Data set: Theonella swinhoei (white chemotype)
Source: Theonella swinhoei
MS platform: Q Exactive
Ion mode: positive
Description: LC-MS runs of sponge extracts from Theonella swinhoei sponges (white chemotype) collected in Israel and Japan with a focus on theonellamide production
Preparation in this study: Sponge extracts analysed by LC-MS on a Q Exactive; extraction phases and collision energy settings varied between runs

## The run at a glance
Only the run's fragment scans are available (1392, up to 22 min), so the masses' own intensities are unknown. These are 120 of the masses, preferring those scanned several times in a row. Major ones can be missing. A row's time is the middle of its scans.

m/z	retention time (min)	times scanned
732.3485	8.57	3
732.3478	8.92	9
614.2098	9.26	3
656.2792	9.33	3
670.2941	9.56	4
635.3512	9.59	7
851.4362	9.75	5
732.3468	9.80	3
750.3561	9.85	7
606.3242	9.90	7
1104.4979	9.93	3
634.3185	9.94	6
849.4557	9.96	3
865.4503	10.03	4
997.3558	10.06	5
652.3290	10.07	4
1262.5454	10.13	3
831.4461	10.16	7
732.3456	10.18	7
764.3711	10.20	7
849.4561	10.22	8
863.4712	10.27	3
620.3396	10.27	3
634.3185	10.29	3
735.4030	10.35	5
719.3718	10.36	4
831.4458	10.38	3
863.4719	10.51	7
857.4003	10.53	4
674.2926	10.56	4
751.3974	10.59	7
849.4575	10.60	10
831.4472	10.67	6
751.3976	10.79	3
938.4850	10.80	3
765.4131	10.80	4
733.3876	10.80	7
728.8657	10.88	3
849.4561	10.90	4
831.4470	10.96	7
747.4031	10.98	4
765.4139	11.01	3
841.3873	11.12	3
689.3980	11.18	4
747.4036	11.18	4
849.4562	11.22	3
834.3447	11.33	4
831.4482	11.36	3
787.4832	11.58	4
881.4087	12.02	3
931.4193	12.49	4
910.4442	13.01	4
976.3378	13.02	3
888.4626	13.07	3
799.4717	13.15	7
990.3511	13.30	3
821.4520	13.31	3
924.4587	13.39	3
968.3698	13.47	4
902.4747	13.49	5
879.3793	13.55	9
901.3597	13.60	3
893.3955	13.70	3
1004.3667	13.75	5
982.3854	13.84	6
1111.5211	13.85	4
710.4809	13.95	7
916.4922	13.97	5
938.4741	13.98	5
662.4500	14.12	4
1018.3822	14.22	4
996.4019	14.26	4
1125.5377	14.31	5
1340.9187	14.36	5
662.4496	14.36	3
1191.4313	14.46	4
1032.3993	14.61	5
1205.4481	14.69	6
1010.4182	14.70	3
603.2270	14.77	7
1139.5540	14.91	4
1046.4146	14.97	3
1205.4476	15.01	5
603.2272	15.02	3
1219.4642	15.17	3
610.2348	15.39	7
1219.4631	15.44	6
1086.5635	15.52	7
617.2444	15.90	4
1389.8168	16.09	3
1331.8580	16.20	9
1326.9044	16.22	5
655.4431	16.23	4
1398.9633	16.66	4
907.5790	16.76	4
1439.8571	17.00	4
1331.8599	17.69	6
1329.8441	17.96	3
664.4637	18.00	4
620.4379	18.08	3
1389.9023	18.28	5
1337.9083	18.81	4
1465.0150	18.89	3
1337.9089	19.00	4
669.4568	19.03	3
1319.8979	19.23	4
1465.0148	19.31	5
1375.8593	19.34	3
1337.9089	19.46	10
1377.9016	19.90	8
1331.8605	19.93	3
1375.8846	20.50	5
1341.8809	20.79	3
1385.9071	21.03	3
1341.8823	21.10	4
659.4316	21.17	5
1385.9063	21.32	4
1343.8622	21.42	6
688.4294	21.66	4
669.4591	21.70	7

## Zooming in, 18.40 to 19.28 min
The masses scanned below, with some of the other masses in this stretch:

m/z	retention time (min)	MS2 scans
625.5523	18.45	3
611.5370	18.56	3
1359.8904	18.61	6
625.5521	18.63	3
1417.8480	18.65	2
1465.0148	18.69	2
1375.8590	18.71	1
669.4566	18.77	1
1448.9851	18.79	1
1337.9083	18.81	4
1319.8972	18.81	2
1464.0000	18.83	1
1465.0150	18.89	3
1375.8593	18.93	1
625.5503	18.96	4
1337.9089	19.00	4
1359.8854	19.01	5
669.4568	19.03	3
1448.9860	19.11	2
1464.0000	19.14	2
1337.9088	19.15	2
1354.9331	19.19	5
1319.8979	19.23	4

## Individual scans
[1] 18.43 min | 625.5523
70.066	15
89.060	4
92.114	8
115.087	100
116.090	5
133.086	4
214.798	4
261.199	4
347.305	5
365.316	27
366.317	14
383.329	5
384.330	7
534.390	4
Likely formula C37H72N2O5 ([M+H]+, ion C37H73N2O5+). (p = 0.95).
Annotated peaks: 70.066: C4H8N+; 115.087: C5H11N2O+; 365.316: C22H41N2O2+; 383.329: C22H43N2O3+
Candidates for C37H72N2O5 [M+H]+, with the chance of each: Ornithine-containing lipid, CC(C)CCCCCCCCCCCC(=O)OC(CCCCCCCCCCCC(C)C)CC(=O)NC(CCCN)C(=O)O 19%; CCCCCCCCCCCCCCC(CC(=O)NC(CCCN)C(=O)O)OC(=O)CCCCCCCCCCCC(C)C (in silico) 5%; none of these 76%

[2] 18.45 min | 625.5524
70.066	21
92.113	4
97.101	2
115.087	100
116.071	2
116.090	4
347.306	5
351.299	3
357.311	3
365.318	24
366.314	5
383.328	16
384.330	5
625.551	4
Likely formula C37H72N2O5 ([M+H]+, ion C37H73N2O5+). (p = 0.99).
Annotated peaks: 70.066: C4H8N+; 115.087: C5H11N2O+; 365.318: C22H41N2O2+; 383.328: C22H43N2O3+; 625.551: C37H73N2O5+ precursor
Candidates for C37H72N2O5 [M+H]+, with the chance of each: Ornithine-containing lipid, CC(C)CCCCCCCCCCCC(=O)OC(CCCCCCCCCCCC(C)C)CC(=O)NC(CCCN)C(=O)O 19%; CCCCCCCCCCCCCCC(CC(=O)NC(CCCN)C(=O)O)OC(=O)CCCCCCCCCCCC(C)C (in silico) 5%; none of these 76%

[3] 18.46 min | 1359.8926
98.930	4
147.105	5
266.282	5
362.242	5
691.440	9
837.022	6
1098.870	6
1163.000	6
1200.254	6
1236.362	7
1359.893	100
Tentative composition C74H128NaO20+. A better scan would help confirm this.

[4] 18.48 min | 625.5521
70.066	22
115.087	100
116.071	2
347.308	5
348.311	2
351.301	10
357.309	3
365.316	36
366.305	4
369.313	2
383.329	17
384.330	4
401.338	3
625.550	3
Likely formula C37H72N2O5 ([M+H]+, ion C37H73N2O5+). (p = 0.99).
Annotated peaks: 70.066: C4H8N+; 115.087: C5H11N2O+; 351.301: C21H39N2O2+; 365.316: C22H41N2O2+; 383.329: C22H43N2O3+; 625.550: C37H73N2O5+ precursor
Candidates for C37H72N2O5 [M+H]+, with the chance of each: Ornithine-containing lipid, CC(C)CCCCCCCCCCCC(=O)OC(CCCCCCCCCCCC(C)C)CC(=O)NC(CCCN)C(=O)O 19%; CCCCCCCCCCCCCCC(CC(=O)NC(CCCN)C(=O)O)OC(=O)CCCCCCCCCCCC(C)C (in silico) 5%; none of these 76%

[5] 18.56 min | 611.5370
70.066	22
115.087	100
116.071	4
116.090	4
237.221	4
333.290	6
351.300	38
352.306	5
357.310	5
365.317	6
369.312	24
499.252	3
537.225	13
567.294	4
Likely formula C36H70N2O5 ([M+H]+, ion C36H71N2O5+). (p = 0.96). Likely class: Carboxylic acids and derivatives.
Annotated peaks: 70.066: C4H8N+; 115.087: C5H11N2O+; 333.290: C21H37N2O+; 365.317: C22H41N2O2+; 369.312: C21H41N2O3+
Candidates for C36H70N2O5 [M+H]+, with the chance of each: CCCCCCCCCCCCCC(CC(=O)NC(CCCN)C(=O)O)OC(=O)CCCCCCCCCCCC(C)C (in silico) 8%; CCCCCCCCCCCCCCC(=O)OC(CCCCCCCCCCCCC)CC(=O)NC(CCCN)C(=O)O (in silico) 3%; CC(C)CCCCCCCCCCCC(=O)OC(CCCCCCCCCCC(C)C)CC(=O)NC(CCCN)C(=O)O (in silico) 3%; none of these 86%

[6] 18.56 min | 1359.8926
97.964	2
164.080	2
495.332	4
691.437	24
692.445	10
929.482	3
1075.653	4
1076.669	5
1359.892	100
Tentative composition C74H128NaO20+.

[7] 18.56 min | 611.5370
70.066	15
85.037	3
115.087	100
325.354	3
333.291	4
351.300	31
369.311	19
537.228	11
Likely formula C36H70N2O5 ([M+H]+, ion C36H71N2O5+). A better scan would help confirm this. (p = 0.93).
Annotated peaks: 70.066: C4H8N+; 115.087: C5H11N2O+; 333.291: C21H37N2O+
Candidates for C36H70N2O5 [M+H]+, with the chance of each: CCCCCCCCCCCCCC(CC(=O)NC(CCCN)C(=O)O)OC(=O)CCCCCCCCCCCC(C)C (in silico) 7%; CCCCCCCCCCCCCCC(=O)OC(CCCCCCCCCCCCC)CC(=O)NC(CCCN)C(=O)O (in silico) 3%; none of these 90%

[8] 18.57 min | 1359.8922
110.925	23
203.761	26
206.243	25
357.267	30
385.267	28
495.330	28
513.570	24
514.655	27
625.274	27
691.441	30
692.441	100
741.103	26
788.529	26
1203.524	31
Tentative composition C74H128NaO20+. A better scan would help confirm this. Much of the strong signal is not assigned to this ion.

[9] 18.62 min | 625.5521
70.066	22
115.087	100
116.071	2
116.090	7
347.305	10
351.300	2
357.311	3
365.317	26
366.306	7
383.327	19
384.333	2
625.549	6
Likely formula C37H72N2O5 ([M+H]+, ion C37H73N2O5+). (p = 1.00).
Annotated peaks: 70.066: C4H8N+; 115.087: C5H11N2O+; 365.317: C22H41N2O2+; 625.549: C37H73N2O5+ precursor
Candidates for C37H72N2O5 [M+H]+, with the chance of each: Ornithine-containing lipid, CC(C)CCCCCCCCCCCC(=O)OC(CCCCCCCCCCCC(C)C)CC(=O)NC(CCCN)C(=O)O 19%; CCCCCCCCCCCCCCC(CC(=O)NC(CCCN)C(=O)O)OC(=O)CCCCCCCCCCCC(C)C (in silico) 5%; none of these 76%

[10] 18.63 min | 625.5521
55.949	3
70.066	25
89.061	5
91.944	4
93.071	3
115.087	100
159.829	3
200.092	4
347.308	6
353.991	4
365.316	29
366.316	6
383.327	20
Likely formula C37H72N2O5 ([M+H]+, ion C37H73N2O5+). (p = 0.98).
Annotated peaks: 70.066: C4H8N+; 115.087: C5H11N2O+; 200.092: C9H14NO4+; 365.316: C22H41N2O2+; 383.327: C22H43N2O3+
Candidates for C37H72N2O5 [M+H]+, with the chance of each: Ornithine-containing lipid, CC(C)CCCCCCCCCCCC(=O)OC(CCCCCCCCCCCC(C)C)CC(=O)NC(CCCN)C(=O)O 19%; CCCCCCCCCCCCCCC(CC(=O)NC(CCCN)C(=O)O)OC(=O)CCCCCCCCCCCC(C)C (in silico) 5%; none of these 76%

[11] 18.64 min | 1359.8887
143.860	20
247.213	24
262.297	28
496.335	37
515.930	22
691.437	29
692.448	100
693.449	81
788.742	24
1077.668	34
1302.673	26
Tentative composition C74H128NaO20+. A better scan would help confirm this. Much of the strong signal is not assigned to this ion.

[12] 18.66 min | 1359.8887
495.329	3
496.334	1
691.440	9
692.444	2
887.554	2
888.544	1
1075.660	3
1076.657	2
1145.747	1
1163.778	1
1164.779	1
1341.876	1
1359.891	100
Tentative composition C74H128NaO20+.

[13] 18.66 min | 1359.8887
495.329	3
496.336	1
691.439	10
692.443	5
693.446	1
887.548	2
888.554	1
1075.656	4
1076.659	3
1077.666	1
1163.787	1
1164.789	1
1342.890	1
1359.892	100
Tentative composition C74H128NaO20+.

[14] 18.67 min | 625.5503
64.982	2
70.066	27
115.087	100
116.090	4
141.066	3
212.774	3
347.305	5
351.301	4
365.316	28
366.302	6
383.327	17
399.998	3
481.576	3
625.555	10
Likely formula C37H72N2O5 ([M+H]+, ion C37H73N2O5+). (p = 1.00).
Annotated peaks: 70.066: C4H8N+; 115.087: C5H11N2O+; 351.301: C21H39N2O2+; 365.316: C22H41N2O2+; 366.302: C22H40NO3+; 383.327: C22H43N2O3+; 625.555: C37H73N2O5+ precursor
Candidates for C37H72N2O5 [M+H]+, with the chance of each: Ornithine-containing lipid, CC(C)CCCCCCCCCCCC(=O)OC(CCCCCCCCCCCC(C)C)CC(=O)NC(CCCN)C(=O)O 19%; CCCCCCCCCCCCCCC(CC(=O)NC(CCCN)C(=O)O)OC(=O)CCCCCCCCCCCC(C)C (in silico) 5%; none of these 76%

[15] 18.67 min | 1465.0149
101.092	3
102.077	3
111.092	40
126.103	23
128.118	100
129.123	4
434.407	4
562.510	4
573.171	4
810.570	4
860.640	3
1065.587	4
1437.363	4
By mass alone: 128.118 C6H14N3+, 126.103 C6H12N3+, 111.092 C6H11N2+. Formula: undetermined. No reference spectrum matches.

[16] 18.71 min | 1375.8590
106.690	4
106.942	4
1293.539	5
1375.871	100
Tentative composition C74H128KO20+. This ion alone may not settle the call.

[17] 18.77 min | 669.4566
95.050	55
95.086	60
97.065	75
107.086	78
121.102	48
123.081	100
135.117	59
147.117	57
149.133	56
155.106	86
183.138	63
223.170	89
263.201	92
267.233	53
Tentatively MONENSIN SODIUM (monensin A is shown), CCC1(O)OC(C2CC(C)C(C3(CC)CCC(C4(C)CCC5(CC(O)C(C)C(C(C)C(OC)C(C)C(=O)O)O5)O4)O3)O2)C(C)CC1C or a related isomer (C37H64O10, [M+H]+). (p = 0.57).
Annotated peaks: 95.050: C6H7O+; 95.086: C7H11+; 97.065: C6H9O+; 107.086: C8H11+; 121.102: C9H13+; 123.081: C8H11O+; 135.117: C10H15+; 147.117: C11H15+; 149.133: C11H17+; 155.106: C9H15O2+; 183.138: C11H19O2+; 223.170: C14H23O2+; 263.201: C17H27O2+; 267.233: C17H31O2+
Candidates for C37H64O10 [M+H]+, with the chance of each: MONENSIN SODIUM (monensin A is shown), CCC1(O)OC(C2CC(C)C(C3(CC)CCC(C4(C)CCC5(CC(O)C(C)C(C(C)C(OC)C(C)C(=O)O)O5)O4)O3)O2)C(C)CC1C 12%; CCC1(C2OC(C3OC(O)(CO)C(C)CC3C)CC2C)CCC(C2(C)CCC3(CC(O)C(C)C(C(C)C(OC)C(C)C(C)=O)O3)O2)O1 8%; CCC1(C2OC(C3OC(C)(CO)C(C)CC3C)CC2C)CCC(C2(C)CCC3(CC(O)C(C)C(C(C)C(OC)C(C)C(=O)O)O3)O2)O1 4%; none of these 76%

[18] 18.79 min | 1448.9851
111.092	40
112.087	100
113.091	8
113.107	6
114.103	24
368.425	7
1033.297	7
By mass alone: 113.107 C6H13N2+, 112.087 C5H10N3+, 111.092 C6H11N2+. Formula: undetermined. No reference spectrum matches.

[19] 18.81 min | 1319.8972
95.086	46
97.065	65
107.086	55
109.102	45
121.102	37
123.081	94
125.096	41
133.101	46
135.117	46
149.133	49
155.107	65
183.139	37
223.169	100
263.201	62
By mass alone: 155.107 C9H15O2+, 149.133 C11H17+, 135.117 C10H15+, 133.101 C10H13+, 123.081 C8H11O+, 121.102 C9H13+, 109.102 C8H13+, 107.086 C8H11+, 97.065 C6H9O+, 95.086 C7H11+. Formula: undetermined. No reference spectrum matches.

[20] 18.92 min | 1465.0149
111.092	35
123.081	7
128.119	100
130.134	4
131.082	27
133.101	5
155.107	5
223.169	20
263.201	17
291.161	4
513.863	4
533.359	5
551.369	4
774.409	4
By mass alone: 131.082 C5H11N2O2+, 128.119 C6H14N3+, 123.081 C8H11O+, 111.092 C6H11N2+. Formula: undetermined. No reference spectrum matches.

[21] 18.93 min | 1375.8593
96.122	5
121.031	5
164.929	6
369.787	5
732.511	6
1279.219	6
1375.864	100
Tentative composition C74H128KO20+. This ion alone may not settle the call.

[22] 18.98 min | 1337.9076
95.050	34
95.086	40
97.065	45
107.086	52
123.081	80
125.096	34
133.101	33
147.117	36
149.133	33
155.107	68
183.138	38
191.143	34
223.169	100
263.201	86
Tentative composition C74H129O20+. This ion alone may not settle the call. (p = 0.83).
Annotated peaks: 95.050: C6H7O+; 95.086: C7H11+; 97.065: C6H9O+; 107.086: C8H11+; 123.081: C8H11O+; 125.096: C8H13O+; 133.101: C10H13+; 147.117: C11H15+; 149.133: C11H17+; 155.107: C9H15O2+; 183.138: C11H19O2+; 191.143: C13H19O+; 223.169: C14H23O2+; 263.201: C17H27O2+

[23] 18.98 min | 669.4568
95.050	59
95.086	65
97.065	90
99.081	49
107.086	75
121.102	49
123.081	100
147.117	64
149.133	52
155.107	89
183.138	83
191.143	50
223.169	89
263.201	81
Tentatively MONENSIN SODIUM (monensin A is shown), CCC1(O)OC(C2CC(C)C(C3(CC)CCC(C4(C)CCC5(CC(O)C(C)C(C(C)C(OC)C(C)C(=O)O)O5)O4)O3)O2)C(C)CC1C or a related isomer (C37H64O10, [M+H]+). (p = 0.57).
Annotated peaks: 95.050: C6H7O+; 95.086: C7H11+; 97.065: C6H9O+; 99.081: C6H11O+; 107.086: C8H11+; 121.102: C9H13+; 123.081: C8H11O+; 147.117: C11H15+; 149.133: C11H17+; 155.107: C9H15O2+; 183.138: C11H19O2+; 191.143: C13H19O+; 263.201: C17H27O2+
Candidates for C37H64O10 [M+H]+, with the chance of each: MONENSIN SODIUM (monensin A is shown), CCC1(O)OC(C2CC(C)C(C3(CC)CCC(C4(C)CCC5(CC(O)C(C)C(C(C)C(OC)C(C)C(=O)O)O5)O4)O3)O2)C(C)CC1C 12%; CCC1(C2OC(C3OC(O)(CO)C(C)CC3C)CC2C)CCC(C2(C)CCC3(CC(O)C(C)C(C(C)C(OC)C(C)C(C)=O)O3)O2)O1 8%; CCC1(C2OC(C3OC(C)(CO)C(C)CC3C)CC2C)CCC(C2(C)CCC3(CC(O)C(C)C(C(C)C(OC)C(C)C(=O)O)O3)O2)O1 4%; none of these 76%

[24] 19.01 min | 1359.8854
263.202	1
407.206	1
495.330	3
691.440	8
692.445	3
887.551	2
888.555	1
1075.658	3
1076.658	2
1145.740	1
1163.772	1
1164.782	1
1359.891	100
Tentative composition C74H128NaO20+.

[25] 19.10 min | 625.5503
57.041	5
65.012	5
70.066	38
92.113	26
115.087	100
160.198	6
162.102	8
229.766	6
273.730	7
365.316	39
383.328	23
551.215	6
Likely formula C37H72N2O5 ([M+H]+, ion C37H73N2O5+). (p = 0.96).
Annotated peaks: 70.066: C4H8N+; 115.087: C5H11N2O+; 383.328: C22H43N2O3+
Candidates for C37H72N2O5 [M+H]+, with the chance of each: Ornithine-containing lipid, CC(C)CCCCCCCCCCCC(=O)OC(CCCCCCCCCCCC(C)C)CC(=O)NC(CCCN)C(=O)O 19%; CCCCCCCCCCCCCCC(CC(=O)NC(CCCN)C(=O)O)OC(=O)CCCCCCCCCCCC(C)C (in silico) 5%; none of these 76%

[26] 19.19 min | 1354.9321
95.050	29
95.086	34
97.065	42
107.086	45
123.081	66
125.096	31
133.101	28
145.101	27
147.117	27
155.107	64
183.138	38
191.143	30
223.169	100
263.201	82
Tentatively COC1CC(C)OC(CCC(C)C(O)C(C)C2OC(=O)C(C)=CCC(O)CC3C=CCC(CC(OC)C(C)C(O)CC(O)C(C)C(C(C)C(O)C(C)CCC4CC(OC)CC(C)O4)OC(=O)C(C)=CCC(O)CC4C=CCC(CC(CO)C(C)C(O)CC(O)C2C)O4)O3)C1 or a related isomer (C74H128O20, [M+NH4]+). (p = 0.52).
Annotated peaks: 95.050: C6H7O+; 95.086: C7H11+; 97.065: C6H9O+; 107.086: C8H11+; 123.081: C8H11O+; 125.096: C8H13O+; 133.101: C10H13+; 145.101: C11H13+; 147.117: C11H15+; 155.107: C9H15O2+; 183.138: C11H19O2+; 191.143: C13H19O+; 223.169: C14H23O2+; 263.201: C17H27O2+

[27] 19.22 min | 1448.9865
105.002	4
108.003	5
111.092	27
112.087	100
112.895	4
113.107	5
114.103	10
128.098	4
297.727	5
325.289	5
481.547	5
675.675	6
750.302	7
By mass alone: 114.103 C5H12N3+, 112.087 C5H10N3+, 111.092 C6H11N2+. Formula: undetermined. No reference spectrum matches.

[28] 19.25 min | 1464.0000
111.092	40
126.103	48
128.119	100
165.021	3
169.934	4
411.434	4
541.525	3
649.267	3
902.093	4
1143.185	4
By mass alone: 128.119 C6H14N3+, 126.103 C6H12N3+, 111.092 C6H11N2+. Formula: undetermined. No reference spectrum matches.

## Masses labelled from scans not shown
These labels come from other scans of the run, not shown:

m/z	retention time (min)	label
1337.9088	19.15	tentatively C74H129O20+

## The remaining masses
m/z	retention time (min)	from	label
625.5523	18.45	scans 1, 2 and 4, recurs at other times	probably C37H72N2O5 [M+H]+ (perhaps background, or a peak's tail)
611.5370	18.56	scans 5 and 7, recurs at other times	probably C36H70N2O5 [M+H]+ (perhaps background, or a peak's tail)
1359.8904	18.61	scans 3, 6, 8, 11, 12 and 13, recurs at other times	tentatively C74H128NaO20+ (perhaps background, or a peak's tail)
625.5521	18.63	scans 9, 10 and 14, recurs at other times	probably C37H72N2O5 [M+H]+ (perhaps background, or a peak's tail)
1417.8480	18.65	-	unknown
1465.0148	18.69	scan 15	unknown
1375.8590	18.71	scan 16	tentatively C74H128KO20+
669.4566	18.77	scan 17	tentatively MONENSIN SODIUM (monensin A is shown) or an isomer, C37H64O10 [M+H]+
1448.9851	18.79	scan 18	unknown
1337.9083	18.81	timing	probably [2M+H]+ of the molecule that gives 669.4566 (tentatively MONENSIN SODIUM (monensin A is shown) or an isomer)
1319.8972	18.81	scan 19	unknown
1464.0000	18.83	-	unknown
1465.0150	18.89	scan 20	unknown
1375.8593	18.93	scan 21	tentatively C74H128KO20+
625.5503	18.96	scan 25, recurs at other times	probably C37H72N2O5 [M+H]+ (perhaps background, or a peak's tail)
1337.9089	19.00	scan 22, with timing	probably [2M+H]+ of the molecule that gives 669.4568 (tentatively MONENSIN SODIUM (monensin A is shown) or an isomer)
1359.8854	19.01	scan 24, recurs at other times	tentatively C74H128NaO20+ (perhaps background, or a peak's tail)
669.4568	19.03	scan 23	tentatively MONENSIN SODIUM (monensin A is shown) or an isomer, C37H64O10 [M+H]+
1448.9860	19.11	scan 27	unknown
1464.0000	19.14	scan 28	unknown
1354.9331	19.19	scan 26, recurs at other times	tentatively COC1CC(C)OC(CCC(C)C(O)C(C)C2OC(=O)C(C)=CCC(O)CC3C=CCC(CC(OC)C(C)C(O)CC(O)C(C)C(C(C)C(O)C(C)CCC4CC(OC)CC(C)O4)OC(=O)C(C)=CCC(O)CC4C=CCC(CC(CO)C(C)C(O)CC(O)C2C)O4)O3)C1 or an isomer, C74H128O20 [M+NH4]+ (perhaps background, or a peak's tail)
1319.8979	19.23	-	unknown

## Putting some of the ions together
- At 18.77 min, 2 masses probably come from one molecule, tentatively MONENSIN SODIUM (monensin A is shown) or an isomer (C37H64O10): 669.4566 [M+H]+ and 1337.9083 [2M+H]+.
- At 19.03 min, 2 masses probably come from one molecule, tentatively MONENSIN SODIUM (monensin A is shown) or an isomer (C37H64O10): 669.4568 [M+H]+ and 1337.9089 [2M+H]+.